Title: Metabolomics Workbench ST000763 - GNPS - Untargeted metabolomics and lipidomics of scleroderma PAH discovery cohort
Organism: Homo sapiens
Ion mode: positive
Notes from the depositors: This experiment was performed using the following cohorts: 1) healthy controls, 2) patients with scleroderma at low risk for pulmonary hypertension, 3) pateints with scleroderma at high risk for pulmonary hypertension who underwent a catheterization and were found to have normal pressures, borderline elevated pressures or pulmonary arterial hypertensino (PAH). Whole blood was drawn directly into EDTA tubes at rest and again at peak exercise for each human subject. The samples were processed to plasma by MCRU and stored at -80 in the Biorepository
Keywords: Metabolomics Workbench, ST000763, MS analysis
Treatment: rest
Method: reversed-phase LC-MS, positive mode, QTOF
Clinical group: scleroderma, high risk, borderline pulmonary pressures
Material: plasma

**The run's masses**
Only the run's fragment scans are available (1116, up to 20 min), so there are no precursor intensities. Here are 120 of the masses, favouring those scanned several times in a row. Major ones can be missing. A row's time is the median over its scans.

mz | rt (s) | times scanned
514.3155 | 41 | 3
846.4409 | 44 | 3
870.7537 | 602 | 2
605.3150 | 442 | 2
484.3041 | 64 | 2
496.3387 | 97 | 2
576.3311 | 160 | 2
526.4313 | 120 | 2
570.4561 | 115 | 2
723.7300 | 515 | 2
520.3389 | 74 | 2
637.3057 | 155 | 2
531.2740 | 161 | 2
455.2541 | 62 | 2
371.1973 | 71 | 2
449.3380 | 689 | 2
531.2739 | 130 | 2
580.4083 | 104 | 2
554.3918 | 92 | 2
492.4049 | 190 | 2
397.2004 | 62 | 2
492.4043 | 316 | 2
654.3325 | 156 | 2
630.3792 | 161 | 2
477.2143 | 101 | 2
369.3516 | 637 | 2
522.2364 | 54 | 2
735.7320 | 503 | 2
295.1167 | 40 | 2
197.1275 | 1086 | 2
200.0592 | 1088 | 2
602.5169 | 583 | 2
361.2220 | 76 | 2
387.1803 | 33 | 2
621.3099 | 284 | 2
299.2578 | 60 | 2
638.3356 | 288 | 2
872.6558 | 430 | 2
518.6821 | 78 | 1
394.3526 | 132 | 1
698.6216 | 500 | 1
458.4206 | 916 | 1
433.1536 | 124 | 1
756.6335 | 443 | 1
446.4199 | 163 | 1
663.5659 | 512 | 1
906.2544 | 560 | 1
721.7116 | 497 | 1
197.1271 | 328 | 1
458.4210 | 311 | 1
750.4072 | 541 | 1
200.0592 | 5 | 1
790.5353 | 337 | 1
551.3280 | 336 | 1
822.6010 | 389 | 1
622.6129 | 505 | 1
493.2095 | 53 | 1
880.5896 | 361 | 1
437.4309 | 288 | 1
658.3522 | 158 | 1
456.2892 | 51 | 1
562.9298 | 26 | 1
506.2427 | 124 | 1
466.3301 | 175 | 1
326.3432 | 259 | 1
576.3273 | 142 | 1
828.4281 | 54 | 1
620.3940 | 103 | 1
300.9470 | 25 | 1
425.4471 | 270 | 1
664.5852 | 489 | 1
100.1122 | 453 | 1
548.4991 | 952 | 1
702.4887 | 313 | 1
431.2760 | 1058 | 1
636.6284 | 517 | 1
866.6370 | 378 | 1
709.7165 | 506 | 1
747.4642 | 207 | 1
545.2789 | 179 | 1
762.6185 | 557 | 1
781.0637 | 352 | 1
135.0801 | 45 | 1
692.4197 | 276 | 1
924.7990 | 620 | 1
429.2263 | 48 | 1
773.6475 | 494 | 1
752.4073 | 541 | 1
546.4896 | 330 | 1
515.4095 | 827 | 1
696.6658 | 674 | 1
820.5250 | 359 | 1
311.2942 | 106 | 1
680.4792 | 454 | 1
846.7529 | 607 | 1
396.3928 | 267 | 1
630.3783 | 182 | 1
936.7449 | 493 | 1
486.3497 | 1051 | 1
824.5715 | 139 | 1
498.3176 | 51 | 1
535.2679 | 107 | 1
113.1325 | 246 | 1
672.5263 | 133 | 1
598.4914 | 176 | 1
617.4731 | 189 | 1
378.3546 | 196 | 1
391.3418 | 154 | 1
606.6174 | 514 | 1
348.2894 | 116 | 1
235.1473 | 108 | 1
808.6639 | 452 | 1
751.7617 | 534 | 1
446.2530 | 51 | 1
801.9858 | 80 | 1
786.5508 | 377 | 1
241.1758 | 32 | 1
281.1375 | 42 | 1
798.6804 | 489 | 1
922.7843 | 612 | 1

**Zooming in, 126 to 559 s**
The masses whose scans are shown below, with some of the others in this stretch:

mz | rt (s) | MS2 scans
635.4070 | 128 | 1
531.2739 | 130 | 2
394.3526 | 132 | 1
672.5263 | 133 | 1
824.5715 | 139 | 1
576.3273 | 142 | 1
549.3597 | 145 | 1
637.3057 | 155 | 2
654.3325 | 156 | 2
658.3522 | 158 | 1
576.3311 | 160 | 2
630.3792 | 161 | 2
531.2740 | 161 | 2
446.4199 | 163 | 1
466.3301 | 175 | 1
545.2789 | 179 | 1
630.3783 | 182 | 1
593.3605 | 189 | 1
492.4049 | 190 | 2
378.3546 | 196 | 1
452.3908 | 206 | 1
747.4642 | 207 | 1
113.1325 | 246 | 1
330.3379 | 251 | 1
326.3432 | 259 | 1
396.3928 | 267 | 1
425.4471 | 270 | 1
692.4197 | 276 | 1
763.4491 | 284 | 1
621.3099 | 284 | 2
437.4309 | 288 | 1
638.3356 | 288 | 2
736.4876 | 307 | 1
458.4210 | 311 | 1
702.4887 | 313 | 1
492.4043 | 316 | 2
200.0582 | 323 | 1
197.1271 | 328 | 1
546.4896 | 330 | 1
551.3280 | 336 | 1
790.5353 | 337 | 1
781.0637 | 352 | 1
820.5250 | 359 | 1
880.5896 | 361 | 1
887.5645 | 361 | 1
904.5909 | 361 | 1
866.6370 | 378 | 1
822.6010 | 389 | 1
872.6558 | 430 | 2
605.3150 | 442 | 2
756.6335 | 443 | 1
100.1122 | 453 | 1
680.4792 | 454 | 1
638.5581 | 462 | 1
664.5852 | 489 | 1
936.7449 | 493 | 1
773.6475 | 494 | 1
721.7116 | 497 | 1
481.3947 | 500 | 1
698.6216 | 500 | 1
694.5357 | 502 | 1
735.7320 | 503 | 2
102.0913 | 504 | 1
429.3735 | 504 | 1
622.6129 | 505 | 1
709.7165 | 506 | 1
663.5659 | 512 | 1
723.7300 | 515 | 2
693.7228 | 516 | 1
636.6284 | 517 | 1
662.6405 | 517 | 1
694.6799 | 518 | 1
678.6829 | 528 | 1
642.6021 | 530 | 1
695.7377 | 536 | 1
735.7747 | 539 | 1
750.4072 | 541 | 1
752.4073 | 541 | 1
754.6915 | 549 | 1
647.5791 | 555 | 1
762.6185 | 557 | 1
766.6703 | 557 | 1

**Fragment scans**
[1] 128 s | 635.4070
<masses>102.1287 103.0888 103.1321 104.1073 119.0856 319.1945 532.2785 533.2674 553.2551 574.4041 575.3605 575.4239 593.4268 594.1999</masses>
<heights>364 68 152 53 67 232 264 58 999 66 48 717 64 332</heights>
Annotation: Low-mass fragments fit 119.0856 C9H11+, 104.1073 C5H14NO+, 102.1287 C6H16N+.

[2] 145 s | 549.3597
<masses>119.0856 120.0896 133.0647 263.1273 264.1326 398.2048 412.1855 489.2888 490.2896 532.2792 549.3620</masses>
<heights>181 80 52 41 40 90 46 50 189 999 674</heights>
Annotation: Precursor loses C3H9N to 490.2896. Low-mass fragments fit 119.0856 C9H11+.

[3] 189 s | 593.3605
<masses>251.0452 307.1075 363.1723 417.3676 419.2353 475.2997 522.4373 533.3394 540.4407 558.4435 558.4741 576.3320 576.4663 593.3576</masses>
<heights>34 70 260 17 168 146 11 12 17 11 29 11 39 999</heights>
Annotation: Formula candidates: C32H53N2O6S+, score 0.14.

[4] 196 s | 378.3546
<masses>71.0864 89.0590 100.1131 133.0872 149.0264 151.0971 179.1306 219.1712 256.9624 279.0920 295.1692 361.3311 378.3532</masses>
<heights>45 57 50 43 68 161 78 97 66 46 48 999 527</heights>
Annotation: Low-mass fragments fit 100.1131 C6H14N+, 89.0590 C4H9O2+.

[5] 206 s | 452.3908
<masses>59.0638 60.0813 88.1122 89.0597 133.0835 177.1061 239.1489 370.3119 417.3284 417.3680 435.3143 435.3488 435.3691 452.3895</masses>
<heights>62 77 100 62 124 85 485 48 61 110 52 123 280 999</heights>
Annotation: Low-mass fragments fit 89.0597 C4H9O2+, 88.1122 C5H14N+, 60.0813 C3H10N+.

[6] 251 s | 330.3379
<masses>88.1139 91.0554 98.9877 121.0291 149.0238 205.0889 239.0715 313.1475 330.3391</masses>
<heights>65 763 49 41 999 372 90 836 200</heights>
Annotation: Tentative composition C20H44NO2+. Much of the strong signal is not assigned to this ion.

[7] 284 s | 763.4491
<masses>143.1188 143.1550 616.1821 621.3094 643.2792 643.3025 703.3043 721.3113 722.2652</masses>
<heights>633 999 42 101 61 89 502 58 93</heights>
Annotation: Low-mass fragments fit 143.1550 C8H19N2+, 143.1188 C7H15N2O+.

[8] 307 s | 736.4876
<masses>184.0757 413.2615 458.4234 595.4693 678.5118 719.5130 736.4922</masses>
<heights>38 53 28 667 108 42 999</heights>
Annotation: Composition C41H71NO8P+; not identified further.

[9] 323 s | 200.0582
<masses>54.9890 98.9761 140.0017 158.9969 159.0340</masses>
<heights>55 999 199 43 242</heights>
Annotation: Likely calcium adduct ion: CaC7H14NO3+. Confidence 0.58.

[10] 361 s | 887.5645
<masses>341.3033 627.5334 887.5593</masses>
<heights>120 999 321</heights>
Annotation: A weak lead: PI 38:4, C47H83O13P, [M+H]+. Confidence 0.60.
Peak formulas, by exact mass: 627.5334 = C41H71O4+; 887.5593 = C47H84O13P+ precursor

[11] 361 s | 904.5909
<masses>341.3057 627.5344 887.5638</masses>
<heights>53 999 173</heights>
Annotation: Comes out with scan 10, and together they fit one molecule, C47H83O13P, as [M+H]+ there and [M+NH4]+ here. Level 3: PI 38:4 | C47H83O13P | [M+NH4]+.
Peak formulas, by exact mass: 341.3057 = C21H41O3+; 627.5344 = C41H71O4+; 887.5638 = C47H84O13P+ loss of NH3

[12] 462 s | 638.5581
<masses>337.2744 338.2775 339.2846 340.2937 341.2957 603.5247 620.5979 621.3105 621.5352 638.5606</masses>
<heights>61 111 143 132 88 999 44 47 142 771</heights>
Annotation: Precursor loses NH3 to 621.5352, H2O + NH3 to 603.5247.

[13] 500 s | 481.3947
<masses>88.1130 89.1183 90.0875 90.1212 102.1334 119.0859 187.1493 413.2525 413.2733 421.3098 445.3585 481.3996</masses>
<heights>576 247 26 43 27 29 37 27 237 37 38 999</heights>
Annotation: Low-mass fragments fit 119.0859 C9H11+, 88.1130 C5H14N+.

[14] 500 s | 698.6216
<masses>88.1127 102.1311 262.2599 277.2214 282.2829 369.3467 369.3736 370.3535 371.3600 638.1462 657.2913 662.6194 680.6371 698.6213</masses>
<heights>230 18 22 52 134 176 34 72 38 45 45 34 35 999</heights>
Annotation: Low-mass fragments fit 88.1127 C5H14N+.

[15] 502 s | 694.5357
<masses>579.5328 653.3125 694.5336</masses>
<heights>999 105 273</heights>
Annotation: Tentative composition C37H77NO8P+. A better scan would help confirm this.

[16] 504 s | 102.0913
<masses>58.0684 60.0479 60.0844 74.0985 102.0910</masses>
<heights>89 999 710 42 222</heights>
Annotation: Tentative composition C5H12NO+.

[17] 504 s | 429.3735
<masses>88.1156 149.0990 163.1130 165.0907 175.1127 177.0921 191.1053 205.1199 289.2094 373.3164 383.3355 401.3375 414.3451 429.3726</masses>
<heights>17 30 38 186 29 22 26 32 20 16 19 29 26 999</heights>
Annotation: Composition C29H49O2+; not identified further. A better scan would help confirm this. Confidence 0.97.
Peak formulas, by exact mass: 163.1130 = C11H15O+; 165.0907 = C10H13O2+; 175.1127 = C12H15O+; 177.0921 = C11H13O2+; 429.3726 = C29H49O2+ precursor

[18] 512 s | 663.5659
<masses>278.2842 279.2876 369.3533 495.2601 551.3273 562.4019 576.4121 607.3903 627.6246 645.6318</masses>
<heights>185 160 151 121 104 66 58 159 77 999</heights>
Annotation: Tentative composition C45H75O3+. A better scan would help confirm this. Much of the strong signal is not assigned to this ion.

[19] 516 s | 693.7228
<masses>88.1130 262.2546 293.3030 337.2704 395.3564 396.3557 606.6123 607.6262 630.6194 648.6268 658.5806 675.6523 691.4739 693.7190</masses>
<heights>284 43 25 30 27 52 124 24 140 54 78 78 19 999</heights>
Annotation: Likely inorganic or metal-containing ion. A better scan would help confirm this. Confidence 0.78.

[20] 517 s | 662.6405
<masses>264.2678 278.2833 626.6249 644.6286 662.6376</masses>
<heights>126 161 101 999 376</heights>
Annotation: Composition C43H84NO3+; not identified further.

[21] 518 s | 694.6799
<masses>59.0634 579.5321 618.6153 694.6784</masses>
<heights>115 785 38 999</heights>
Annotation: Likely inorganic or metal-containing ion. Confidence 0.80.

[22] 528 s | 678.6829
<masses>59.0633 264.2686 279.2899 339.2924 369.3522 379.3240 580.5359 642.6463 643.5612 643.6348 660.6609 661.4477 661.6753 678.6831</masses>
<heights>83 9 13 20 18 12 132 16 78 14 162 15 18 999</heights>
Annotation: Likely inorganic or metal-containing ion. Confidence 0.80.

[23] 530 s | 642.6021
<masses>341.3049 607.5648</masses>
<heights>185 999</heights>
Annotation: Tentative composition C39H80NO5+.
Peak formulas, by exact mass: 341.3049 = C21H41O3+; 607.5648 = C39H75O4+ loss of H2O + NH3

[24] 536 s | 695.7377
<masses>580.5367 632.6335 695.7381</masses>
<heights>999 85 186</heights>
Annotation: Likely inorganic or metal-containing ion. Confidence 0.80.

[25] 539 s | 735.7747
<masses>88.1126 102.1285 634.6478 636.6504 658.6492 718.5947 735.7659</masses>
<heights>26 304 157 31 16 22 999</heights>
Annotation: Low-mass fragments fit 102.1285 C6H16N+, 88.1126 C5H14N+.

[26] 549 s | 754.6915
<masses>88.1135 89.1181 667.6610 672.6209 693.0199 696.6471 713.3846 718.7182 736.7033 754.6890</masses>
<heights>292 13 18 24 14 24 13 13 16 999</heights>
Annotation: Composition C46H92NO6+; not identified further. A better scan would help confirm this.

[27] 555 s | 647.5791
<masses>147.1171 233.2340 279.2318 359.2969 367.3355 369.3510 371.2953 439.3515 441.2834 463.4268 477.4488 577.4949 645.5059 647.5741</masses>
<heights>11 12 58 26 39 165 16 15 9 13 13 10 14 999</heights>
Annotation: Likely the lipid CE 18:3 (C45H74O2, [M+H]+). Confidence 0.89.
Peak formulas, by exact mass: 147.1171 = C11H15+; 279.2318 = C18H31O2+; 359.2969 = C24H39O2+; 367.3355 = C27H43+; 369.3510 = C27H45+; 371.2953 = C25H39O2+; 477.4488 = C35H57+ loss of C10H18O2; 647.5741 = C45H75O2+ precursor

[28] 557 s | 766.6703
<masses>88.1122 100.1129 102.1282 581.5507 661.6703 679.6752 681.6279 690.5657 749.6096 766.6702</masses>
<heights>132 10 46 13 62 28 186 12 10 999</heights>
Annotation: Low-mass fragments fit 102.1282 C6H16N+, 100.1129 C6H14N+, 88.1122 C5H14N+.

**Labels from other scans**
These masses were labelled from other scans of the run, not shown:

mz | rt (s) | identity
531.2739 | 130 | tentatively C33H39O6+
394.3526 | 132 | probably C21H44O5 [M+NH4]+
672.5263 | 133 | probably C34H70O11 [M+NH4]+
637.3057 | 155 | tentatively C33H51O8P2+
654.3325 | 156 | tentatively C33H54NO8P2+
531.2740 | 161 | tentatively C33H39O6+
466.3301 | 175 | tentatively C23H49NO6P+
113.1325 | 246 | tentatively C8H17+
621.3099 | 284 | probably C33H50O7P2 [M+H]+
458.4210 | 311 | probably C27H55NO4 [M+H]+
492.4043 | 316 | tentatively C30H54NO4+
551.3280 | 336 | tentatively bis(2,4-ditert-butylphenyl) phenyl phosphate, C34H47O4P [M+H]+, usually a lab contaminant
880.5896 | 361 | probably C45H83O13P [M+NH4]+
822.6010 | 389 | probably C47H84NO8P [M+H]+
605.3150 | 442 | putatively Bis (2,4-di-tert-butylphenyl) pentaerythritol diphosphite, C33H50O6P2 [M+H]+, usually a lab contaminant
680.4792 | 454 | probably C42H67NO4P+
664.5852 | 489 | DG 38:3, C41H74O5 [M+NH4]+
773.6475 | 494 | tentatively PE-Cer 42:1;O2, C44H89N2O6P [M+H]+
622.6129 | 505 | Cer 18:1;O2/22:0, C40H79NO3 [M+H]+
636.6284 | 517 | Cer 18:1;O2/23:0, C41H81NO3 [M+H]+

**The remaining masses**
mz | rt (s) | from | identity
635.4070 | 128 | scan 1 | not assigned
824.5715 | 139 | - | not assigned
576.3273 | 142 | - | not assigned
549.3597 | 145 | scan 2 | not assigned
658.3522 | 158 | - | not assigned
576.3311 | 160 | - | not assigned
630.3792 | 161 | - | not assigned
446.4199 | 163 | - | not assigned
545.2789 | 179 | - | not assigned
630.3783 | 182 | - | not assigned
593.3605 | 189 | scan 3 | not assigned
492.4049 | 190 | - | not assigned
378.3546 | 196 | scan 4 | not assigned
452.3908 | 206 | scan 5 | not assigned
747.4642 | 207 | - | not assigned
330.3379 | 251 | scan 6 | tentatively C20H44NO2+ (the spectrum may be mixed)
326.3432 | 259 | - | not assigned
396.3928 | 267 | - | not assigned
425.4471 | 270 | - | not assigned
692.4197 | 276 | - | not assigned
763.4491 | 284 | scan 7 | not assigned
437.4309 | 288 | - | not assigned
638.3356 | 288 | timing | probably [M+NH4]+ of the molecule that gives 621.3099 (C33H50O7P2)
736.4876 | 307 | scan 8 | probably C41H71NO8P+
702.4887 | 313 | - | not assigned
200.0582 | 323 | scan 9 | probably a calcium adduct ion
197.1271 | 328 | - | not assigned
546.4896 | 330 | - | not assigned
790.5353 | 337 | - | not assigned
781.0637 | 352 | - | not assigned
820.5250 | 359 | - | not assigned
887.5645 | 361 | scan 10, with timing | probably [M+H]+ of the molecule that gives 904.5909 (PI 38:4)
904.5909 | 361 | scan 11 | PI 38:4, C47H83O13P [M+NH4]+
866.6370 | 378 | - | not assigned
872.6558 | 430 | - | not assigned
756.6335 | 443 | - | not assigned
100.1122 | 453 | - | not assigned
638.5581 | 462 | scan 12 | not assigned
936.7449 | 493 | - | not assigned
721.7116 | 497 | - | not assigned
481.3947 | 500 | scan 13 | not assigned
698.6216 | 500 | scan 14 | not assigned
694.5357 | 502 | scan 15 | tentatively C37H77NO8P+
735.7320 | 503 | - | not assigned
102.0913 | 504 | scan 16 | tentatively C5H12NO+
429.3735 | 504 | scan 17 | probably C29H49O2+
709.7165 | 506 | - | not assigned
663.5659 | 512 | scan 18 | tentatively C45H75O3+ (the spectrum may be mixed)
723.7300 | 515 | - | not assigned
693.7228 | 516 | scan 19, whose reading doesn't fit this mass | not assigned
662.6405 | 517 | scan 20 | probably C43H84NO3+
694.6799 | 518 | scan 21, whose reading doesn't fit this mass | not assigned
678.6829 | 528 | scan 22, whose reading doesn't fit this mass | not assigned
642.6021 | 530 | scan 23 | tentatively C39H80NO5+
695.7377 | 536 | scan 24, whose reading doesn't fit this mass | not assigned
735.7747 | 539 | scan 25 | not assigned
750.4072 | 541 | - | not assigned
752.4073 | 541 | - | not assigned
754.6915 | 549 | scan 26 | probably C46H92NO6+
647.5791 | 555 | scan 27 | likely CE 18:3, C45H74O2 [M+H]+
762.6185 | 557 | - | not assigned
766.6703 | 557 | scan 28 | not assigned

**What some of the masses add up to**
- At 284 s, 2 masses probably come from one molecule, C33H50O7P2: 621.3099 [M+H]+ and 638.3356 [M+NH4]+.
- At 361 s, 2 masses probably come from one molecule, PI 38:4 (C47H83O13P): 904.5909 [M+NH4]+ and 887.5645 [M+H]+.